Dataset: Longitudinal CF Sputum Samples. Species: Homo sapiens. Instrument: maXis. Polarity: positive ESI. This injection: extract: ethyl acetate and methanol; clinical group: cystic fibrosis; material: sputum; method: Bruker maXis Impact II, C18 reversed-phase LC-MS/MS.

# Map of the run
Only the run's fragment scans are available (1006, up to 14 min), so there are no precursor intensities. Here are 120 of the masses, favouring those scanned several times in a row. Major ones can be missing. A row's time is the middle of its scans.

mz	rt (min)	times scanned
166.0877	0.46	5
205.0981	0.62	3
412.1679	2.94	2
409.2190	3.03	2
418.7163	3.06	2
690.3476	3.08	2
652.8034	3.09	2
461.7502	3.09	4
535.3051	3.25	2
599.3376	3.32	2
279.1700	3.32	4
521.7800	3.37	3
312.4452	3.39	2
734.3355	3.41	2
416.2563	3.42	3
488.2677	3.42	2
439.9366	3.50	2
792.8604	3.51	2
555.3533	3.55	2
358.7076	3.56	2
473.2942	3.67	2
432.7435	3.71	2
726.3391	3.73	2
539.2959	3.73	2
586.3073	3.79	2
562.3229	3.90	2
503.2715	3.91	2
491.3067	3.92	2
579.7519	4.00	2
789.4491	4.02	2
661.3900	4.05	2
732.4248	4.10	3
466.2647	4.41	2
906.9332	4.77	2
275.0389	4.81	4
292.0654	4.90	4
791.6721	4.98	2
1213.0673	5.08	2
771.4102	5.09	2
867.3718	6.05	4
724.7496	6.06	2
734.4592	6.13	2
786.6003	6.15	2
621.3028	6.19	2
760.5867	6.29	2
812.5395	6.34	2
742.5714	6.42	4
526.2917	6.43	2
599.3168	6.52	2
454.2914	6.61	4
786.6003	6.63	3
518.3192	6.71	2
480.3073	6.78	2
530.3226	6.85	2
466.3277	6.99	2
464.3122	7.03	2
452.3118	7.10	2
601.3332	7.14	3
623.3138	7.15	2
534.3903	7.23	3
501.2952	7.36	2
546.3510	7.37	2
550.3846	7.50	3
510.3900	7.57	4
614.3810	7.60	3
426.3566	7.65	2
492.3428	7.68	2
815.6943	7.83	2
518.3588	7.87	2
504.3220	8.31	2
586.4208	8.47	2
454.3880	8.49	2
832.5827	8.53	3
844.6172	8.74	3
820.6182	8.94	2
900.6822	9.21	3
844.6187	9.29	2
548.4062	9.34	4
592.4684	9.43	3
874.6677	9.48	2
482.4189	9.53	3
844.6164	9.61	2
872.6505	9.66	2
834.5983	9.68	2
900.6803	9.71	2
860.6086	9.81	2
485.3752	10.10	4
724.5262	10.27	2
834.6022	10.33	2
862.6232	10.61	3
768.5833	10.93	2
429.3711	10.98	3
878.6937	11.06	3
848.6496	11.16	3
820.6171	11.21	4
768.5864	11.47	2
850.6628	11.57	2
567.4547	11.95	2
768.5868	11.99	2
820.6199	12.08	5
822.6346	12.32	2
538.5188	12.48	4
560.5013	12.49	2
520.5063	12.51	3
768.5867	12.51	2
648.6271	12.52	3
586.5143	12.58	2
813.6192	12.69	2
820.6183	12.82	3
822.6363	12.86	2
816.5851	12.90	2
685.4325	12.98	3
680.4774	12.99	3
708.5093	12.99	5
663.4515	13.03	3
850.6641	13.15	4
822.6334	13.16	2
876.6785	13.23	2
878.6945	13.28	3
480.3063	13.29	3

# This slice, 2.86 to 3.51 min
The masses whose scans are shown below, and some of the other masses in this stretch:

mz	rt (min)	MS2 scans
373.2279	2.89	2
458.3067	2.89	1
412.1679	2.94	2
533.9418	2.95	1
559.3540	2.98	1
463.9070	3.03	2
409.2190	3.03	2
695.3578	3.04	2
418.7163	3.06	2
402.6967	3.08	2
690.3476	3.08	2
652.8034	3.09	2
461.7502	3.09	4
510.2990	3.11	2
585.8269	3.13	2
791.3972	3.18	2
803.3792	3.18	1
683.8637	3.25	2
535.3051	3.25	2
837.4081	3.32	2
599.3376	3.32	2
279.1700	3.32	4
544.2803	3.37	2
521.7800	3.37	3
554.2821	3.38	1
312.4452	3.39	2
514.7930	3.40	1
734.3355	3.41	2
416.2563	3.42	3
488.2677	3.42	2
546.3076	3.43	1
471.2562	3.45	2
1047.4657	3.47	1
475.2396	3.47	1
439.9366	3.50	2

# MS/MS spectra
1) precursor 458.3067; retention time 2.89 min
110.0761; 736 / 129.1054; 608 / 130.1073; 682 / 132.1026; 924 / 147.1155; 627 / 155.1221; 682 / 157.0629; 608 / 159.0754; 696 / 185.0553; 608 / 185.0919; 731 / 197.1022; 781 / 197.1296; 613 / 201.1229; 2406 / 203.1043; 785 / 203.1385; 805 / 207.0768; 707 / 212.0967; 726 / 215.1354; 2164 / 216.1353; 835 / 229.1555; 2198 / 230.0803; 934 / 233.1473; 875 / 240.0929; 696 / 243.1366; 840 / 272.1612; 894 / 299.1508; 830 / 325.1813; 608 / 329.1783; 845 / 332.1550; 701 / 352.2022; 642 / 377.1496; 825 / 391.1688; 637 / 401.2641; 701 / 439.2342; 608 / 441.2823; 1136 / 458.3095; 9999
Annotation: Losses from the precursor: NH3 to 441.2823. Small ions: 132.1026 C6H14NO2+.

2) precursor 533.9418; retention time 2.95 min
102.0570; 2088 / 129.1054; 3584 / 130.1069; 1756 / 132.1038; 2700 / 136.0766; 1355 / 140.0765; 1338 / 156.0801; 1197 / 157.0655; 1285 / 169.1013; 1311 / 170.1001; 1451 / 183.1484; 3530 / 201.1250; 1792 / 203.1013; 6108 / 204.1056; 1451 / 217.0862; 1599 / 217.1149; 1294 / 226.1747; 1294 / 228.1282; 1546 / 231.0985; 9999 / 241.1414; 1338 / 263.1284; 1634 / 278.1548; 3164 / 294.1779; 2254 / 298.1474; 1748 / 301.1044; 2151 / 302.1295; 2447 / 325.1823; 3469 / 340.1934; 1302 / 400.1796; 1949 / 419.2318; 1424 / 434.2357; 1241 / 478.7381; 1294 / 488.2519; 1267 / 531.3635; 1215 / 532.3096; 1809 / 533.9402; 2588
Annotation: Small ions: 169.1013 C13H13+, 136.0766 C8H10NO+.

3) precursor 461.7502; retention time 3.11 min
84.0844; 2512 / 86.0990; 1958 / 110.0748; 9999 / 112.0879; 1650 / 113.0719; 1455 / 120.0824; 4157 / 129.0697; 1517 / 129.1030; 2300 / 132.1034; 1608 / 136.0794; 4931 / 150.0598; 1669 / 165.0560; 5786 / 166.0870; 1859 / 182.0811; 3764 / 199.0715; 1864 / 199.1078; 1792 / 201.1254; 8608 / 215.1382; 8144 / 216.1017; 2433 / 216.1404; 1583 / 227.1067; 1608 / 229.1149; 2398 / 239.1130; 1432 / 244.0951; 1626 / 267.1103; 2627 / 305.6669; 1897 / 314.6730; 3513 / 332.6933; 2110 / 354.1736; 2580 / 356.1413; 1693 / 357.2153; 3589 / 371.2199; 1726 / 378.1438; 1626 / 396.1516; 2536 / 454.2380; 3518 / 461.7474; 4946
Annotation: Small ions: 129.1030 C6H13N2O+, 129.0697 C10H9+, 113.0719 C5H9N2O+.

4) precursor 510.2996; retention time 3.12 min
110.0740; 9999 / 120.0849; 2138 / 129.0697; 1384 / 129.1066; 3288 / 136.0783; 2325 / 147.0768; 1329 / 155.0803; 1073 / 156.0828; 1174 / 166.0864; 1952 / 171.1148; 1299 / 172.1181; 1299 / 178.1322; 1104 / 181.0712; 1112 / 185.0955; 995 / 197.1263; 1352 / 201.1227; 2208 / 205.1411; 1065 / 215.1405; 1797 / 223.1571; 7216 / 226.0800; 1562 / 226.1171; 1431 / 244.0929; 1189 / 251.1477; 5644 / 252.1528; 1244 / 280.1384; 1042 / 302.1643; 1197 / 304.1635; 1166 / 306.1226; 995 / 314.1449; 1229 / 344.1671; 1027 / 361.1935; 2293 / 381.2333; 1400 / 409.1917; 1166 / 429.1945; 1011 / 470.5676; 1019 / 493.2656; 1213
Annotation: C23H40N7O6+; most likely C23H39N7O6 as [M+H]+. No structure assigned. A better scan would help confirm this.
Peak assignments: 361.1935 C14H27N5O6+• | 344.1671 C12H22N7O5+ loss of C11H18O | 314.1449 C12H20N5O5+ loss of C11H20N2O | 302.1643 C20H20N3+ | 215.1405 C10H19N2O3+ | 205.1411 C6H17N6O2+ | 201.1227 C9H17N2O3+ | 197.1263 C8H15N5O+• | 185.0955 C13H13O+ | 172.1181 C6H14N5O+ | 166.0864 C9H12NO2+ | 155.0803 C5H9N5O+• | 147.0768 C5H11N2O3+ | 129.0697 C10H9+

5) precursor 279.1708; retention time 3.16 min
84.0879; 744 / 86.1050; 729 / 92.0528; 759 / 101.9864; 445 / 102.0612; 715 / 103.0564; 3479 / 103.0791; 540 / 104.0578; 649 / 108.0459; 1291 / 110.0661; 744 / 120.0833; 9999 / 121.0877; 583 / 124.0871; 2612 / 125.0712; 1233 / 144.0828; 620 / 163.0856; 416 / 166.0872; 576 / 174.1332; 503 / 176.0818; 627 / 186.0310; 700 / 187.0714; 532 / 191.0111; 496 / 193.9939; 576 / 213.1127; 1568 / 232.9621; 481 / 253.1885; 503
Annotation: Ion formula C15H23N2O3+; adduct and structure open. A better scan would help confirm this. Some main peaks are unassigned, so the spectrum may be mixed.

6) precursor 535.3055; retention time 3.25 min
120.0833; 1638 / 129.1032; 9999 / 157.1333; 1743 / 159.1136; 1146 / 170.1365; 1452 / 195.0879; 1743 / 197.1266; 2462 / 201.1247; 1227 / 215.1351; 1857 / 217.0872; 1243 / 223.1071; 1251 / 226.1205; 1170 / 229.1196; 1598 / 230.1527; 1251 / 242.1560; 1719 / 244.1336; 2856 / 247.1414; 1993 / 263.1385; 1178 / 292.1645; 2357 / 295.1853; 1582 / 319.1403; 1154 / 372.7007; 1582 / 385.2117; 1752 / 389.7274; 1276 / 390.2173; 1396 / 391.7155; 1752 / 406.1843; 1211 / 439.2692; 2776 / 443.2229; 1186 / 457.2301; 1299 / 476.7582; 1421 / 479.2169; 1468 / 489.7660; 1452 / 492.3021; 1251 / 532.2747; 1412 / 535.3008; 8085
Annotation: Losses from the precursor: HNCO to 492.3021. Small ions: 129.1032 C6H13N2O+.

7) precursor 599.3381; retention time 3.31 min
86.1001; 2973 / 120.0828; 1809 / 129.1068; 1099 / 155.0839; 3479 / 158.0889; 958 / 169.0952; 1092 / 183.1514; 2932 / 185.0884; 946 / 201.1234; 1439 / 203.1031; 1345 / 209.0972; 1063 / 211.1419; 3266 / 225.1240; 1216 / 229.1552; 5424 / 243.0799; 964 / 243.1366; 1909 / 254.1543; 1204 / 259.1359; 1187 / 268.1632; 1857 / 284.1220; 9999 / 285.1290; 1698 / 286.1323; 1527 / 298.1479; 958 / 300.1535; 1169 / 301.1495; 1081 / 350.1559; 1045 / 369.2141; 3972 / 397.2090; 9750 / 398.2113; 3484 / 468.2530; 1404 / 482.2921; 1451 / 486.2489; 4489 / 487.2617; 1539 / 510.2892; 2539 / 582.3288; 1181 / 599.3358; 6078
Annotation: C27H47N6O9+; most likely C27H46N6O9 as [M+H]+. No structure assigned.
Peak assignments: 599.3358 C27H47N6O9+ (precursor) | 510.2892 C24H40N5O7+ loss of C3H7NO2 | 487.2617 C23H39N2O9+ loss of C4H8N4 | 486.2489 C25H34N4O6+• | 397.2090 C18H29N4O6+ | 350.1559 C13H24N3O8+ | 286.1323 C19H16N3+ | 254.1543 C17H20NO+ | 243.0799 C18H11O+ | 229.1552 C11H21N2O3+ | 225.1240 C11H17N2O3+ | 211.1419 C9H17N5O+• | 209.0972 C15H13O+ | 201.1234 C9H17N2O3+ | 169.0952 C6H11N5O+•

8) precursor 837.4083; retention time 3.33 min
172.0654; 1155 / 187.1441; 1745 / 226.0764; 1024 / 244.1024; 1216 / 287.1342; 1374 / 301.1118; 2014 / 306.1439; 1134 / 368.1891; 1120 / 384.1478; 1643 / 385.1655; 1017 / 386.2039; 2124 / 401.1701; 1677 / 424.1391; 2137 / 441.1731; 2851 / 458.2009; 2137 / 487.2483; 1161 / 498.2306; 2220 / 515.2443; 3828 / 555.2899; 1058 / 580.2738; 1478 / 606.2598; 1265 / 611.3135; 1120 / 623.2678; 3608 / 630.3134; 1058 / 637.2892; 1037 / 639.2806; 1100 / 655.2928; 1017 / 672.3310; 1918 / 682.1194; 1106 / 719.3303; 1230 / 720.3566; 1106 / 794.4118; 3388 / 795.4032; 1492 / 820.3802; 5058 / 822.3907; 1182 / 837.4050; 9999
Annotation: Losses from the precursor: NH3 to 820.3802, C2H2O to 795.4032.

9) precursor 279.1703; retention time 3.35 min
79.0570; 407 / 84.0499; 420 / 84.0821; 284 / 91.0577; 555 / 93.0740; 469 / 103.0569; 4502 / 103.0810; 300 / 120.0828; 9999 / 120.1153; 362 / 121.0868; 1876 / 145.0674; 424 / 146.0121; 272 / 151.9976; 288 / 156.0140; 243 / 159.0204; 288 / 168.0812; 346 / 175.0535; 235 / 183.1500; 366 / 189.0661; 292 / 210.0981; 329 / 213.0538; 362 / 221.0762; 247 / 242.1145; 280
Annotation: Ion formula C15H23N2O3+; adduct and structure open. A better scan would help confirm this. Some main peaks are unassigned, so the spectrum may be mixed.

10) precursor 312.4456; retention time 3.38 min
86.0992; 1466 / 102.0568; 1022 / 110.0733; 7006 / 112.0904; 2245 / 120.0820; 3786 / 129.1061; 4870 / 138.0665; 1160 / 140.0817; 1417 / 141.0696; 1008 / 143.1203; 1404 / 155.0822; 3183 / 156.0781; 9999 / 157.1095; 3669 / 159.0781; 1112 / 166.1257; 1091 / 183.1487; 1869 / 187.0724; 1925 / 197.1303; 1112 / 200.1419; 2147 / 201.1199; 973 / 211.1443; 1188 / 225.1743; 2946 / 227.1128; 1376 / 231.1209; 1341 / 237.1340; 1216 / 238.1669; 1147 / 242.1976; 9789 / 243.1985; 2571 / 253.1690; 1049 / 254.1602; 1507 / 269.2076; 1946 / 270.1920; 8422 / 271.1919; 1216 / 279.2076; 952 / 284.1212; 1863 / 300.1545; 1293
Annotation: No confident match or formula.

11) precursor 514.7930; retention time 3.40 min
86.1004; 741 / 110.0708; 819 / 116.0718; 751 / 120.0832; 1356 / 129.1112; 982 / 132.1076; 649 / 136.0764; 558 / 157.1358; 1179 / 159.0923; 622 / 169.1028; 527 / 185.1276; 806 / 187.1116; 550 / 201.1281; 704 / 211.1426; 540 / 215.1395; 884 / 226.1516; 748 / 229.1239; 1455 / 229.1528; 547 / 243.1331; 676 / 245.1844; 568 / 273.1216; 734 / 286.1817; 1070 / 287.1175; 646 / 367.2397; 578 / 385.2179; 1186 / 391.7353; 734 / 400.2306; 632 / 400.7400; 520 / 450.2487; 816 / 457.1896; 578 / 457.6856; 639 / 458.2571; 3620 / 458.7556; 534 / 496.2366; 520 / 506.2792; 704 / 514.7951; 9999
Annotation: Small ions: 136.0764 C8H10NO+, 116.0718 C5H10NO2+.

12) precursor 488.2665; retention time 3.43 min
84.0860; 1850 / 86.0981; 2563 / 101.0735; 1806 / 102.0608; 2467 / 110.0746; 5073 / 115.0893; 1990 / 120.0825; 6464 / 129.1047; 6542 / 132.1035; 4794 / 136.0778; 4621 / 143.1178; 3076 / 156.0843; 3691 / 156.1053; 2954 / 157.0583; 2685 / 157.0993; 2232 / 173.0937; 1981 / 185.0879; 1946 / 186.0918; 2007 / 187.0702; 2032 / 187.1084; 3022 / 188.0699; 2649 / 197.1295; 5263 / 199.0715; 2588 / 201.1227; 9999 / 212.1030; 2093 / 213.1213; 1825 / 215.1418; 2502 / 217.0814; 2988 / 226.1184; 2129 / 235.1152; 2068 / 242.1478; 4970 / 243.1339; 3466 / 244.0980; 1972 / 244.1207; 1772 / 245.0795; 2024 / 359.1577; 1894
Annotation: C21H38N5O8+; most likely C21H37N5O8 as [M+H]+. No structure assigned. A better scan would help confirm this.
Peak assignments: 244.0980 C14H14NO3+ | 243.1339 C11H19N2O4+ | 242.1478 C6H20N5O5+ | 226.1184 C10H16N3O3+ | 217.0814 C8H13N2O5+ | 213.1213 C8H15N5O2+• | 212.1030 C9H14N3O3+ | 201.1227 C9H17N2O3+ | 199.0715 C8H11N2O4+ | 197.1295 C10H17N2O2+ | 188.0699 C11H10NO2+ | 187.1084 C8H15N2O3+ | 186.0918 C12H12NO+ | 173.0937 C10H11N3+• | 143.1178 C7H15N2O+

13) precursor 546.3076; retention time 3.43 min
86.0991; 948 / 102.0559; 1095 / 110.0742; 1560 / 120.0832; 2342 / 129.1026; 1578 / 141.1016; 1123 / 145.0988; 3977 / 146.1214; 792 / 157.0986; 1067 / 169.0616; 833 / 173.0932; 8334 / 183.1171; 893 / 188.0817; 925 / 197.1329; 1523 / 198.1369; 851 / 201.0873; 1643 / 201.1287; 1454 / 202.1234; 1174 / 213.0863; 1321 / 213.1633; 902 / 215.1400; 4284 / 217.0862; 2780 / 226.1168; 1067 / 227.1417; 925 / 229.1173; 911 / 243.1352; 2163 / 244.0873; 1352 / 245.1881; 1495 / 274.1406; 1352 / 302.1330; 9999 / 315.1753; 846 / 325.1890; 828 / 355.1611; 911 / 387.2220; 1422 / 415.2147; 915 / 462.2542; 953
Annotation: Best ion formula, uncertain: C24H44N5O9+.
Peak assignments: 462.2542 C19H36N5O8+ loss of C5H8O | 387.2220 C17H31N4O6+ loss of C7H13NO3 | 355.1611 C15H23N4O6+ loss of C9H21NO3 | 315.1753 C11H27N2O8+ | 274.1406 C11H20N3O5+ | 245.1881 C15H23N3+• | 243.1352 C11H19N2O4+ | 229.1173 C10H17N2O4+ | 217.0862 C13H13O3+ | 215.1400 C10H19N2O3+ | 213.1633 C16H21+ | 213.0863 C9H13N2O4+ | 202.1234 C13H16NO+ | 201.1287 C14H17O+ | 201.0873 C8H13N2O4+ | 197.1329 C15H17+ | 188.0817 C10H10N3O+ | 183.1171 C14H15+ | 173.0932 C7H13N2O3+ | 169.0616 C7H9N2O3+ | 141.1016 C7H13N2O+ | 129.1026 C6H13N2O+ | 102.0559 C4H8NO2+

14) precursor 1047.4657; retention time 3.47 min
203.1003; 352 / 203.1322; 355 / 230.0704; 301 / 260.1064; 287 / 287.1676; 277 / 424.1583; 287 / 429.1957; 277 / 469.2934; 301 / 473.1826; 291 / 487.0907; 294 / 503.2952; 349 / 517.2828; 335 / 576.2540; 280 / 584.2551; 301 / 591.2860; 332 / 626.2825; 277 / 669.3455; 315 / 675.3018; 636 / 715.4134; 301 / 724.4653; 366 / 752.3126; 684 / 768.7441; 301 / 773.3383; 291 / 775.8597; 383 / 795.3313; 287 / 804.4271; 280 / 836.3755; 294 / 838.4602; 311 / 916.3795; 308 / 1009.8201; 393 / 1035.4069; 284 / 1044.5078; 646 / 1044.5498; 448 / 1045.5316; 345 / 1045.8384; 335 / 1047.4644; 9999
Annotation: Best ion formula, uncertain: C46H67N10O18+. This ion alone may not settle the call.
Peak assignments: 1047.4644 C46H67N10O18+ (precursor) | 230.0704 C15H8N3+ | 203.1322 C13H17NO+•

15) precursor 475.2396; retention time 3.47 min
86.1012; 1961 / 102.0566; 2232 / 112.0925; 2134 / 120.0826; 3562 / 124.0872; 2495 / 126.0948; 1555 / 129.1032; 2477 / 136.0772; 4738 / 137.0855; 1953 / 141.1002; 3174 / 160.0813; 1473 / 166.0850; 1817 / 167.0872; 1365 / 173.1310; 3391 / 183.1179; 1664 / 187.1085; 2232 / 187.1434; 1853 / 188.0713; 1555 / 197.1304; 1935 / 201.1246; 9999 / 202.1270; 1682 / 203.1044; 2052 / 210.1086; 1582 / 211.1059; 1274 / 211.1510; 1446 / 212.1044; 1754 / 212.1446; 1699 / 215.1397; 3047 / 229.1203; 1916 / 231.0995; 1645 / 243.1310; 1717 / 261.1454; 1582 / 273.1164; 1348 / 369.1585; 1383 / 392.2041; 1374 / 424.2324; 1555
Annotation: Best ion formula, uncertain: C20H35N4O9+. The call may need more than this one scan.
Peak assignments: 392.2041 C16H30N3O8+ loss of C4H5NO | 261.1454 C11H21N2O5+ | 243.1310 C6H19N4O6+ | 229.1203 C13H15N3O+• | 215.1397 C10H19N2O3+ | 212.1446 C15H18N+ | 210.1086 C6H16N3O5+ | 203.1044 C8H15N2O4+ | 201.1246 C9H17N2O3+ | 188.0713 C11H10NO2+ | 187.1434 C9H19N2O2+ | 187.1085 C8H15N2O3+ | 183.1179 C14H15+ | 166.0850 C7H10N4O+• | 129.1032 C6H13N2O+ | 124.0872 C6H10N3+

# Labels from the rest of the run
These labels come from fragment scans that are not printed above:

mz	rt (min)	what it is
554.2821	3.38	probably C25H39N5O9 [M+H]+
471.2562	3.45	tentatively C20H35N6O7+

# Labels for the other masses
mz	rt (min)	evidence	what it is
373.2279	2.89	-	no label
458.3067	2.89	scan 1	no label
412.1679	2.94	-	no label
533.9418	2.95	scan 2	no label
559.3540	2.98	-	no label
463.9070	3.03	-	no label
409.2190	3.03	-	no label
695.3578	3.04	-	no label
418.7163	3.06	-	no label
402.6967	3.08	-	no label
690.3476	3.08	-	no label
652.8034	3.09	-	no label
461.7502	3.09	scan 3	no label
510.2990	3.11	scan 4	probably C23H39N7O6 [M+H]+
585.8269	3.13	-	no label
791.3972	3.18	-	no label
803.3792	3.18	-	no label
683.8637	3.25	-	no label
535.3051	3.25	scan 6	no label
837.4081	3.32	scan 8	no label
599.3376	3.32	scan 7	probably C27H46N6O9 [M+H]+
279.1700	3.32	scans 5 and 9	probably C15H23N2O3+ (the spectrum may be mixed)
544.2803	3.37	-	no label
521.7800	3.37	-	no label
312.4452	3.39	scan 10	no label
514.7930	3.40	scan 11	no label
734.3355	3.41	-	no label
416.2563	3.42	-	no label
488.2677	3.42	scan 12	probably C21H37N5O8 [M+H]+
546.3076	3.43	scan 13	tentatively C24H44N5O9+
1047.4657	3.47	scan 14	tentatively C46H67N10O18+
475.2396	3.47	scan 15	tentatively C20H35N4O9+
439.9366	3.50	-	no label